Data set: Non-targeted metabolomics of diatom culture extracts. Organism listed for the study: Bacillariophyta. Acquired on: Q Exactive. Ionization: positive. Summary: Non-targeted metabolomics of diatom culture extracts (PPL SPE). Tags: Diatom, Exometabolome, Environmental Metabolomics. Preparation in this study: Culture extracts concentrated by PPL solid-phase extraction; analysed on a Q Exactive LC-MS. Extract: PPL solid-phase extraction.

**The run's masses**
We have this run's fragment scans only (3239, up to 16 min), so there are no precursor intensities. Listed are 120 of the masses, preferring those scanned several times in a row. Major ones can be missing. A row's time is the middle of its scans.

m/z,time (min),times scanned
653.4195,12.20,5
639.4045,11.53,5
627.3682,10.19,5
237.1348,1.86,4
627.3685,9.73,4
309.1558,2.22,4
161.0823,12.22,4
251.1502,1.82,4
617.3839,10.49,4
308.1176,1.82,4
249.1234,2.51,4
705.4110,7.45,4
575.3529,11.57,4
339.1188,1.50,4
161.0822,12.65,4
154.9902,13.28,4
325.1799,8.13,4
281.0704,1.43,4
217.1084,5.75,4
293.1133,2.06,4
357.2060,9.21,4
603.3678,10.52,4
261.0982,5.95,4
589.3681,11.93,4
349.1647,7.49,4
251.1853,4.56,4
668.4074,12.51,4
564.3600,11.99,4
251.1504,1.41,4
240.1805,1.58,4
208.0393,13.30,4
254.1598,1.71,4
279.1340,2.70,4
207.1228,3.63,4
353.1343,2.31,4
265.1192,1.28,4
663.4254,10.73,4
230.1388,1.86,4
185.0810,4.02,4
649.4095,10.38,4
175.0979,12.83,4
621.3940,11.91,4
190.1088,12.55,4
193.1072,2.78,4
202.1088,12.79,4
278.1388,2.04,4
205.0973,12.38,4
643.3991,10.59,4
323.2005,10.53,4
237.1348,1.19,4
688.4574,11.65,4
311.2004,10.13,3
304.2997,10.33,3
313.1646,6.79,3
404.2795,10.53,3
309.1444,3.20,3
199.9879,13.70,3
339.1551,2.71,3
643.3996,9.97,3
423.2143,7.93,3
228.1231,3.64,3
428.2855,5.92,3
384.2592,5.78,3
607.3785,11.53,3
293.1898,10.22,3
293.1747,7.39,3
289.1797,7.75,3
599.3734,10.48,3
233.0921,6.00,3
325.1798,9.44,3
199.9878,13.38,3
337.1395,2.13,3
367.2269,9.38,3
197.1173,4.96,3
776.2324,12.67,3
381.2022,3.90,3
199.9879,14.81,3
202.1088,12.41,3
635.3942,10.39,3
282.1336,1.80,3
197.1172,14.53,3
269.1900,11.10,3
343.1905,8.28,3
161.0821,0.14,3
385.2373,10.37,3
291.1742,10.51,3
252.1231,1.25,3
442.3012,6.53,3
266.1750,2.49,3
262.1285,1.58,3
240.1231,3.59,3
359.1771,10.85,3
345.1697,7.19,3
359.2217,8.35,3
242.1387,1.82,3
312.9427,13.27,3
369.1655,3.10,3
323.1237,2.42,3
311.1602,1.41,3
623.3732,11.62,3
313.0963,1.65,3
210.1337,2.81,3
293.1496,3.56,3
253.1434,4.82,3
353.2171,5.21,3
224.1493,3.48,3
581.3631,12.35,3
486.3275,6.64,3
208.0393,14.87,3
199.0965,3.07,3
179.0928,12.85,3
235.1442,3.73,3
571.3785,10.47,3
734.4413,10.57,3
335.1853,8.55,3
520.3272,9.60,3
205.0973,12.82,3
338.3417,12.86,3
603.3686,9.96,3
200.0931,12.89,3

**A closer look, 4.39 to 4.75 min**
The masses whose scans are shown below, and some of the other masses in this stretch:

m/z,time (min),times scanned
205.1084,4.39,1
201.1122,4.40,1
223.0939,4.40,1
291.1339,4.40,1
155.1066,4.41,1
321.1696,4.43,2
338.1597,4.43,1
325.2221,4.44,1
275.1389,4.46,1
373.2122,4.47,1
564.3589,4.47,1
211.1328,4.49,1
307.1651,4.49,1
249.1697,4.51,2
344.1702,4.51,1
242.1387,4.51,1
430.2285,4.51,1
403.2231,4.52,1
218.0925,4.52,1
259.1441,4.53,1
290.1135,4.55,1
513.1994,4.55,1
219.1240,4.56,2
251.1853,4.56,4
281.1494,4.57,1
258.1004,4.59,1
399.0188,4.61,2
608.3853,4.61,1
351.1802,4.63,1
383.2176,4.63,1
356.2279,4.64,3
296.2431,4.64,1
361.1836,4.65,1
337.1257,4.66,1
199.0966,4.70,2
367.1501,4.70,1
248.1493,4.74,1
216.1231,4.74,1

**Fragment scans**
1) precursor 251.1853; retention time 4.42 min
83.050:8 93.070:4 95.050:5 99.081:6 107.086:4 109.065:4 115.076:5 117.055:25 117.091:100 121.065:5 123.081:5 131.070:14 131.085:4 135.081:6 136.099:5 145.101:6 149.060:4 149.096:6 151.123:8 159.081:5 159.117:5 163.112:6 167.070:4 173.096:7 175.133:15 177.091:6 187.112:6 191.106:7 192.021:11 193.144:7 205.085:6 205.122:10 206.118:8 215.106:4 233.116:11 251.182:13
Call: Likely formula C12H26O5 ([M+H]+, ion C12H27O5+). (p = 0.95). Class: Organooxygen compounds.
Peak assignments:
- 83.050 C5H7O+
- 93.070 C7H9+
- 95.050 C6H7O+
- 99.081 C6H11O+
- 109.065 C7H9O+
- 115.076 C6H11O2+
- 117.055 C5H9O3+
- 117.091 C6H13O2+ loss of C6H14O3
- 121.065 C8H9O+
- 131.070 C6H11O3+
- 131.085 C10H11+
- 163.112 C11H15O+
- 175.133 C9H19O3+ loss of C3H8O2
- 193.144 C9H21O4+ loss of C3H6O

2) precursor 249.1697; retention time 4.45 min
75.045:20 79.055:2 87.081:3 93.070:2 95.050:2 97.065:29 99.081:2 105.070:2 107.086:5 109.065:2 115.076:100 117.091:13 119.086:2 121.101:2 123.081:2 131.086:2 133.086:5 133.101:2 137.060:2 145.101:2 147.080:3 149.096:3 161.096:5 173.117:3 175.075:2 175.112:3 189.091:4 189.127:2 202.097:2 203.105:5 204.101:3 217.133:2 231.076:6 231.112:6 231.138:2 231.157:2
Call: Likely formula C12H24O5 ([M+H]+, ion C12H25O5+). (p = 0.96).
Peak assignments:
- 75.045 C3H7O2+ loss of C9H18O3
- 97.065 C6H9O+
- 107.086 C8H11+
- 115.076 C6H11O2+ loss of C6H14O3
- 117.091 C6H13O2+ loss of C6H12O3
- 161.096 C11H13O+

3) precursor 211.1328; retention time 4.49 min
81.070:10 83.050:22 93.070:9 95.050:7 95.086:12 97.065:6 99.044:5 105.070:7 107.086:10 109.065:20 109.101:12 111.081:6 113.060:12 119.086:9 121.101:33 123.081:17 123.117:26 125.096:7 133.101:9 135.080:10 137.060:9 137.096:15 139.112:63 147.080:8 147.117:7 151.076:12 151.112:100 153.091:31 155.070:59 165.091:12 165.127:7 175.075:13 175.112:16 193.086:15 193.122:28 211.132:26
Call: The ion is C12H19O3+. (p = 1.00).
Peak assignments:
- 81.070 C6H9+ loss of C6H10O3
- 83.050 C5H7O+ loss of C7H12O2
- 93.070 C7H9+ loss of C5H10O3
- 95.050 C6H7O+ loss of C6H12O2
- 95.086 C7H11+ loss of C5H8O3
- 97.065 C6H9O+ loss of C6H10O2
- 99.044 C5H7O2+ loss of C7H12O
- 105.070 C8H9+ loss of C4H10O3
- 107.086 C8H11+ loss of C4H8O3
- 109.065 C7H9O+ loss of C5H10O2
- 109.101 C8H13+ loss of C4H6O3
- 111.081 C7H11O+ loss of C5H8O2
- 113.060 C6H9O2+ loss of C6H10O
- 119.086 C9H11+ loss of C3H8O3
- 123.117 C9H15+ loss of C3H4O3
- 125.096 C8H13O+ loss of C4H6O2
- 137.060 C8H9O2+ loss of C4H10O
- 137.096 C9H13O+ loss of C3H6O2
- 139.112 C9H15O+ loss of C3H4O2
- 147.080 C10H11O+
- 147.117 C11H15+ loss of CH2O2 + H2O
- 151.076 C9H11O2+ loss of C3H8O
- 151.112 C10H15O+ loss of C2H4O2
- 153.091 C9H13O2+ loss of C3H6O
- 155.070 C8H11O3+ loss of C4H8
- 165.091 C10H13O2+ loss of C2H6O
- 165.127 C11H17O+ loss of CH2O2
- 175.112 C12H15O+ loss of 2 H2O
- 193.122 C12H17O2+ loss of H2O
- 211.132 precursor

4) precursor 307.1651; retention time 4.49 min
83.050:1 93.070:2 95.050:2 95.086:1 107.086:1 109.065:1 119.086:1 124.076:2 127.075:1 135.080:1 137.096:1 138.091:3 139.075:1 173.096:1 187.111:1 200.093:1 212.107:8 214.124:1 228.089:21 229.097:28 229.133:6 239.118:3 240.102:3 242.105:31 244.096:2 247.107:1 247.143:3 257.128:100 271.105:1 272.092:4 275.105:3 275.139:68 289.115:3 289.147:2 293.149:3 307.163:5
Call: Tentative composition C16H23N2O4+. (p = 0.82).
Peak assignments:
- 212.107 C14H14NO+
- 228.089 C13H12N2O2+•
- 229.097 C13H13N2O2+
- 229.133 C14H17N2O+ loss of C2H6O3
- 242.105 C14H14N2O2+•
- 257.128 C15H17N2O2+
- 275.139 C15H19N2O3+ loss of CH4O
- 307.163 precursor

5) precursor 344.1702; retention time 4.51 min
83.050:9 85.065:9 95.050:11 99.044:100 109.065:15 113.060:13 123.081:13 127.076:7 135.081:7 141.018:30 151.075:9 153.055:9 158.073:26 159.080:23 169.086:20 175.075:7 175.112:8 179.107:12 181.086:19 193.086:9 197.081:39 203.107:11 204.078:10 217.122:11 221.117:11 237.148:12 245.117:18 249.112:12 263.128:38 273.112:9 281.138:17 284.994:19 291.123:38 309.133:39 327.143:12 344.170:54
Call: Likely formula C16H22O7 ([M+NH4]+, ion C16H26NO7+). (p = 0.97).
Peak assignments:
- 83.050 C5H7O+
- 85.065 C5H9O+
- 95.050 C6H7O+
- 99.044 C5H7O2+
- 109.065 C7H9O+
- 113.060 C6H9O2+
- 127.076 C7H11O2+
- 141.018 C6H5O4+
- 151.075 C9H11O2+ loss of C7H15NO5
- 153.055 C8H9O3+ loss of C8H17NO4
- 158.073 C11H10O+•
- 159.080 C11H11O+
- 169.086 C9H13O3+ loss of C7H13NO4
- 175.075 C11H11O2+
- 175.112 C12H15O+ loss of C4H11NO6
- 179.107 C11H15O2+ loss of C5H11NO5
- 181.086 C10H13O3+ loss of C6H13NO4
- 193.086 C11H13O3+ loss of C5H13NO4
- 197.081 C10H13O4+ loss of C6H13NO3
- 203.107 C13H15O2+
- 217.122 C14H17O2+
- 221.117 C13H17O3+ loss of C3H9NO4
- 237.148 C14H21O3+ loss of C2H5NO4
- 245.117 C15H17O3+
- 249.112 C14H17O4+
- 263.128 C15H19O4+
- 273.112 C16H17O4+
- 281.138 C15H21O5+ loss of CH5NO2
- 291.123 C16H19O5+ loss of 2 H2O + NH3
- 309.133 C16H21O6+ loss of H2O + NH3
- 327.143 C16H23O7+ loss of NH3
- 344.170 precursor

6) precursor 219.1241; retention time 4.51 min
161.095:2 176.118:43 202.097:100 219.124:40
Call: Likely formula C11H14N4O ([M+H]+, ion C11H15N4O+). (p = 0.87).
Peak assignments:
- 176.118 C10H14N3+ loss of HNCO
- 202.097 C11H12N3O+ loss of NH3
- 219.124 precursor

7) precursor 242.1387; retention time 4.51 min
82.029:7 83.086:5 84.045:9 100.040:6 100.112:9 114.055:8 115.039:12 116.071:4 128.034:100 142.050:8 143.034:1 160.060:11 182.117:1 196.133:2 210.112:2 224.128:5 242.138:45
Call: Likely formula C12H19NO4 ([M+H]+, ion C12H20NO4+). (p = 0.95).
Peak assignments:
- 82.029 C4H4NO+ loss of C8H16O3
- 83.086 C6H11+ loss of C6H9NO4
- 84.045 C4H6NO+ loss of C8H14O3
- 100.040 C4H6NO2+ loss of C8H14O2
- 100.112 C6H14N+ loss of C6H6O4
- 114.055 C5H8NO2+ loss of C7H12O2
- 115.039 C5H7O3+ loss of C7H13NO
- 116.071 C5H10NO2+ loss of C7H10O2
- 128.034 C5H6NO3+ loss of C7H14O
- 142.050 C6H8NO3+ loss of C6H12O
- 160.060 C6H10NO4+ loss of C6H10
- 224.128 C12H18NO3+ loss of H2O
- 242.138 precursor

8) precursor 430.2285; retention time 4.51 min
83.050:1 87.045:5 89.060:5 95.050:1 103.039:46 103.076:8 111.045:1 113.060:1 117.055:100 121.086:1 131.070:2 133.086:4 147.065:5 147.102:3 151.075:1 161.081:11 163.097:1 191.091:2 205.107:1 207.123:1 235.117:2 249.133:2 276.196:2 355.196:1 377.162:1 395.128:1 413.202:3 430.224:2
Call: Likely COC(=O)COCCOCCOCCOCCOCCOCCOCC(=O)O (C17H32O11, [M+NH4]+). (p = 0.74).
Peak assignments:
- 87.045 C4H7O2+
- 89.060 C4H9O2+
- 103.039 C4H7O3+
- 103.076 C5H11O2+
- 117.055 C5H9O3+
- 147.065 C6H11O4+
- 161.081 C7H13O4+
- 430.224 precursor
Ranked candidates for C17H32O11 [M+NH4]+:
- 74% COC(=O)COCCOCCOCCOCCOCCOCCOCC(=O)O
- 26% none of these

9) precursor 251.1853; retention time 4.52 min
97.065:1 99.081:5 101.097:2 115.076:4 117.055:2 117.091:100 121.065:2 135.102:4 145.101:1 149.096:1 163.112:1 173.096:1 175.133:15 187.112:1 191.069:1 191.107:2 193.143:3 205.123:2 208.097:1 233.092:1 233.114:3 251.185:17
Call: Likely formula C12H26O5 ([M+H]+, ion C12H27O5+). (p = 0.99).
Peak assignments:
- 99.081 C6H11O+
- 117.091 C6H13O2+ loss of C6H14O3
- 175.133 C9H19O3+ loss of C3H8O2
- 251.185 precursor
Ranked candidates for C12H26O5 [M+H]+:
- 29% CC(O)COCC(C)OC(C)COCC(C)O
- 18% Tetrapropylene glycol, CC(O)COC(C)COC(C)COC(C)CO
- 17% CC(O)COC(C)COCC(C)OCC(C)O
- 9% 1-[2-[2-(2-hydroxypropoxy)propoxy]propoxy]propan-2-ol, CC(O)COCC(C)OCC(C)OCC(C)O
- 9% 3-[3-[3-(3-hydroxypropoxy)propoxy]propoxy]propan-1-ol, OCCCOCCCOCCCOCCCO
- 18% none of these

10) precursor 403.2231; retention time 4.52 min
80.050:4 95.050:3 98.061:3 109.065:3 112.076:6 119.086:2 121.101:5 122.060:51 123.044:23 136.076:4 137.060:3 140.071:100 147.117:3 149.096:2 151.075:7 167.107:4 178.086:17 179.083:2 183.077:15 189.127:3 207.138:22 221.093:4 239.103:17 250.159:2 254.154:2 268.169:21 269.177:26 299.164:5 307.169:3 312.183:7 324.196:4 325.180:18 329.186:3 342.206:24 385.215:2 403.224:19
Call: Tentative composition C22H31N2O5+. (p = 0.82).
Peak assignments:
- 80.050 C5H6N+
- 112.076 C6H10NO+
- 122.060 C7H8NO+
- 123.044 C7H7O2+
- 140.071 C7H10NO2+
- 151.075 C9H11O2+
- 167.107 C10H15O2+
- 178.086 C10H12NO2+
- 183.077 C8H11N2O3+
- 207.138 C13H19O2+ loss of C9H12N2O3
- 239.103 C11H15N2O4+ loss of C11H16O
- 268.169 C18H22NO+ loss of C4H9NO4
- 269.177 C18H23NO+•
- 299.164 C19H23O3+ loss of C3H8N2O2
- 324.196 C21H26NO2+ loss of CH5NO3
- 325.180 C21H25O3+ loss of CH6N2O2
- 342.206 C21H28NO3+ loss of CH3NO2
- 403.224 precursor

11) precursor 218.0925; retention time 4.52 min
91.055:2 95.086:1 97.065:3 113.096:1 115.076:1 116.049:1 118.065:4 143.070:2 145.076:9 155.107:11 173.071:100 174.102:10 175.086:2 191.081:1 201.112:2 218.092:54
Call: Tentative composition C11H12N3O2+. (p = 0.88).
Peak assignments:
- 118.065 C8H8N+ loss of C3H4N2O2
- 145.076 C9H9N2+ loss of C2H3NO2
- 173.071 C10H9N2O+ loss of CH3NO
- 174.102 C10H12N3+ loss of CO2
- 218.092 precursor

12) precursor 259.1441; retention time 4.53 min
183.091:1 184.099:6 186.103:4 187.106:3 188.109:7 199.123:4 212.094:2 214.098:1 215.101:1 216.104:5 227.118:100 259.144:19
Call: Likely formula C15H18N2O2 ([M+H]+, ion C15H19N2O2+). (p = 0.85).
Peak assignments:
- 199.123 C13H15N2+ loss of C2H4O2
- 227.118 C14H15N2O+ loss of CH4O
- 259.144 precursor

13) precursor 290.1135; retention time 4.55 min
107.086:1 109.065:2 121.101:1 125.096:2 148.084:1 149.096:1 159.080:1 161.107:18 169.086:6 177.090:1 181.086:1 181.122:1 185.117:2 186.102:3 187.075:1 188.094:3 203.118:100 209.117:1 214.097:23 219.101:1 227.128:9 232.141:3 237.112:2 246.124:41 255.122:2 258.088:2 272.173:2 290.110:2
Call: Neutral losses: CO2 to 246.124. Tentative formulas, best first: C14H16N3O4+, score 0.76. If right, neutral C14H15N3O4, [M+H]+. If C14H16N3O4+: peaks explained: 246.124 C13H16N3O2+, 214.097 C12H12N3O+, 203.118 C12H15N2O+, 169.086 C9H13O3+, 161.107 C10H13N2+. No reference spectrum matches.

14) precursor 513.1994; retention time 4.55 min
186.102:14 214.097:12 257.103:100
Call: Likely Lumiflavin, Cc1cc2nc3c(O)nc(=O)nc-3n(C)c2cc1C (C13H12N4O2, [2M+H]+). Another ion of the same compound would help confirm this. (p = 0.74).
Peak assignments:
- 186.102 C11H12N3+
- 214.097 C12H12N3O+
- 257.103 C13H13N4O2+

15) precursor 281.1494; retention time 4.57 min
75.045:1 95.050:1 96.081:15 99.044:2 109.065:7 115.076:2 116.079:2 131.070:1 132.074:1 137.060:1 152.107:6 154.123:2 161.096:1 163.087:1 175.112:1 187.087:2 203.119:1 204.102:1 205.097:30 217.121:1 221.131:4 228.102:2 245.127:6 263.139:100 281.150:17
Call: Tentative composition C14H21N2O4+. (p = 0.80).
Peak assignments:
- 96.081 C6H10N+ loss of C8H11NO4
- 109.065 C7H9O+ loss of C7H12N2O3
- 152.107 C9H14NO+ loss of C5H7NO3
- 205.097 C11H13N2O2+ loss of C3H8O2
- 263.139 C14H19N2O3+ loss of H2O
- 281.150 precursor

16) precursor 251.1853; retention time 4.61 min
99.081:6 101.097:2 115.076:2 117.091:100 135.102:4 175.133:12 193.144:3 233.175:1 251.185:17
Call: The ion is C12H27O5+. (p = 1.00). Class: Organooxygen compounds.
Peak assignments:
- 99.081 C6H11O+
- 117.091 C6H13O2+ loss of C6H14O3
- 175.133 C9H19O3+ loss of C3H8O2
- 251.185 precursor

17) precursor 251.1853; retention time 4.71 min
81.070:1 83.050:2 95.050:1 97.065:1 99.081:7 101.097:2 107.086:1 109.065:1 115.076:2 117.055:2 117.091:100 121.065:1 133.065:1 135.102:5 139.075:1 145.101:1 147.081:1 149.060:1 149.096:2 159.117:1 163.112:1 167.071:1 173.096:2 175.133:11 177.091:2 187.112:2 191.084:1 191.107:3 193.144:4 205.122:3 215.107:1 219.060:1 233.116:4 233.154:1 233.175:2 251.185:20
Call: Likely formula C12H26O5 ([M+H]+, ion C12H27O5+). (p = 0.97).
Peak assignments:
- 99.081 C6H11O+
- 117.091 C6H13O2+ loss of C6H14O3
- 135.102 C6H15O3+ loss of C6H12O2
- 175.133 C9H19O3+ loss of C3H8O2
- 251.185 precursor
Ranked candidates for C12H26O5 [M+H]+:
- 29% CC(O)COCC(C)OC(C)COCC(C)O
- 18% Tetrapropylene glycol, CC(O)COC(C)COC(C)COC(C)CO
- 17% CC(O)COC(C)COCC(C)OCC(C)O
- 9% 1-[2-[2-(2-hydroxypropoxy)propoxy]propoxy]propan-2-ol, CC(O)COCC(C)OCC(C)OCC(C)O
- 9% 3-[3-[3-(3-hydroxypropoxy)propoxy]propoxy]propan-1-ol, OCCCOCCCOCCCOCCCO
- 18% none of these

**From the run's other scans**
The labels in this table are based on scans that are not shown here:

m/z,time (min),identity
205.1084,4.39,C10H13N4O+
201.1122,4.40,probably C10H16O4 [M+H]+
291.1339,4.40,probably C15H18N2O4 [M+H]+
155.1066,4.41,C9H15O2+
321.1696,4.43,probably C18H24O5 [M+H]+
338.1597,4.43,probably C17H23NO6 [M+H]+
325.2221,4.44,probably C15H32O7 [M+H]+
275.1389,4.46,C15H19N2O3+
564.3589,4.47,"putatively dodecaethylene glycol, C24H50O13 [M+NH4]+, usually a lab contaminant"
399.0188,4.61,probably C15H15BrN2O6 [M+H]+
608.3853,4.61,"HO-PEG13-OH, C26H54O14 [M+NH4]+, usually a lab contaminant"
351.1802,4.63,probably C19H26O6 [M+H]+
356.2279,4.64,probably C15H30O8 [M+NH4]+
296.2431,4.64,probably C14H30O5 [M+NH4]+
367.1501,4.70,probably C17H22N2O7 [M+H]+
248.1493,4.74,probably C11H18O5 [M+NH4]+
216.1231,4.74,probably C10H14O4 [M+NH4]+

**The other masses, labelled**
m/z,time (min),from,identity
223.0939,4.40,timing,probably [M+Na]+ of the molecule that gives 201.1122 (C10H16O4)
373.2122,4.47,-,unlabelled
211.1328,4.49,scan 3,C12H19O3+
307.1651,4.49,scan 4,tentatively C16H23N2O4+
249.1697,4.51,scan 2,probably C12H24O5 [M+H]+
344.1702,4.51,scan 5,probably C16H22O7 [M+NH4]+
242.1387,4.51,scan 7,probably C12H19NO4 [M+H]+
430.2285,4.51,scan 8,"likely COC(=O)COCCOCCOCCOCCOCCOCCOCC(=O)O, C17H32O11 [M+NH4]+, usually a lab contaminant"
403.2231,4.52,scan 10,tentatively C22H31N2O5+
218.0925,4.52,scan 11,tentatively C11H12N3O2+
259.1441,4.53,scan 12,probably C15H18N2O2 [M+H]+
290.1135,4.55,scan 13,unlabelled
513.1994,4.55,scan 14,"likely Lumiflavin, C13H12N4O2 [2M+H]+"
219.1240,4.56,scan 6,probably C11H14N4O [M+H]+
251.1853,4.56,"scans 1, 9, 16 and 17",probably C12H26O5 [M+H]+
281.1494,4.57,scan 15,tentatively C14H21N2O4+
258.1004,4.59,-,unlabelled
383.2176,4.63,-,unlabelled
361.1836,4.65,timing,probably [M+Na]+ of the molecule that gives 356.2279 (C15H30O8)
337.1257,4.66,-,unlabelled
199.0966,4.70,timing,probably [M+H]+ of the molecule that gives 216.1231 (C10H14O4)

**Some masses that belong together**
- At 4.40 min, 2 masses probably come from one molecule, C10H16O4: 201.1122 [M+H]+ and 223.0939 [M+Na]+.
- At 4.64 min, 2 masses probably come from one molecule, C15H30O8: 356.2279 [M+NH4]+ and 361.1836 [M+Na]+.
- At 4.74 min, 2 masses probably come from one molecule, C10H14O4: 216.1231 [M+NH4]+ and 199.0966 [M+H]+.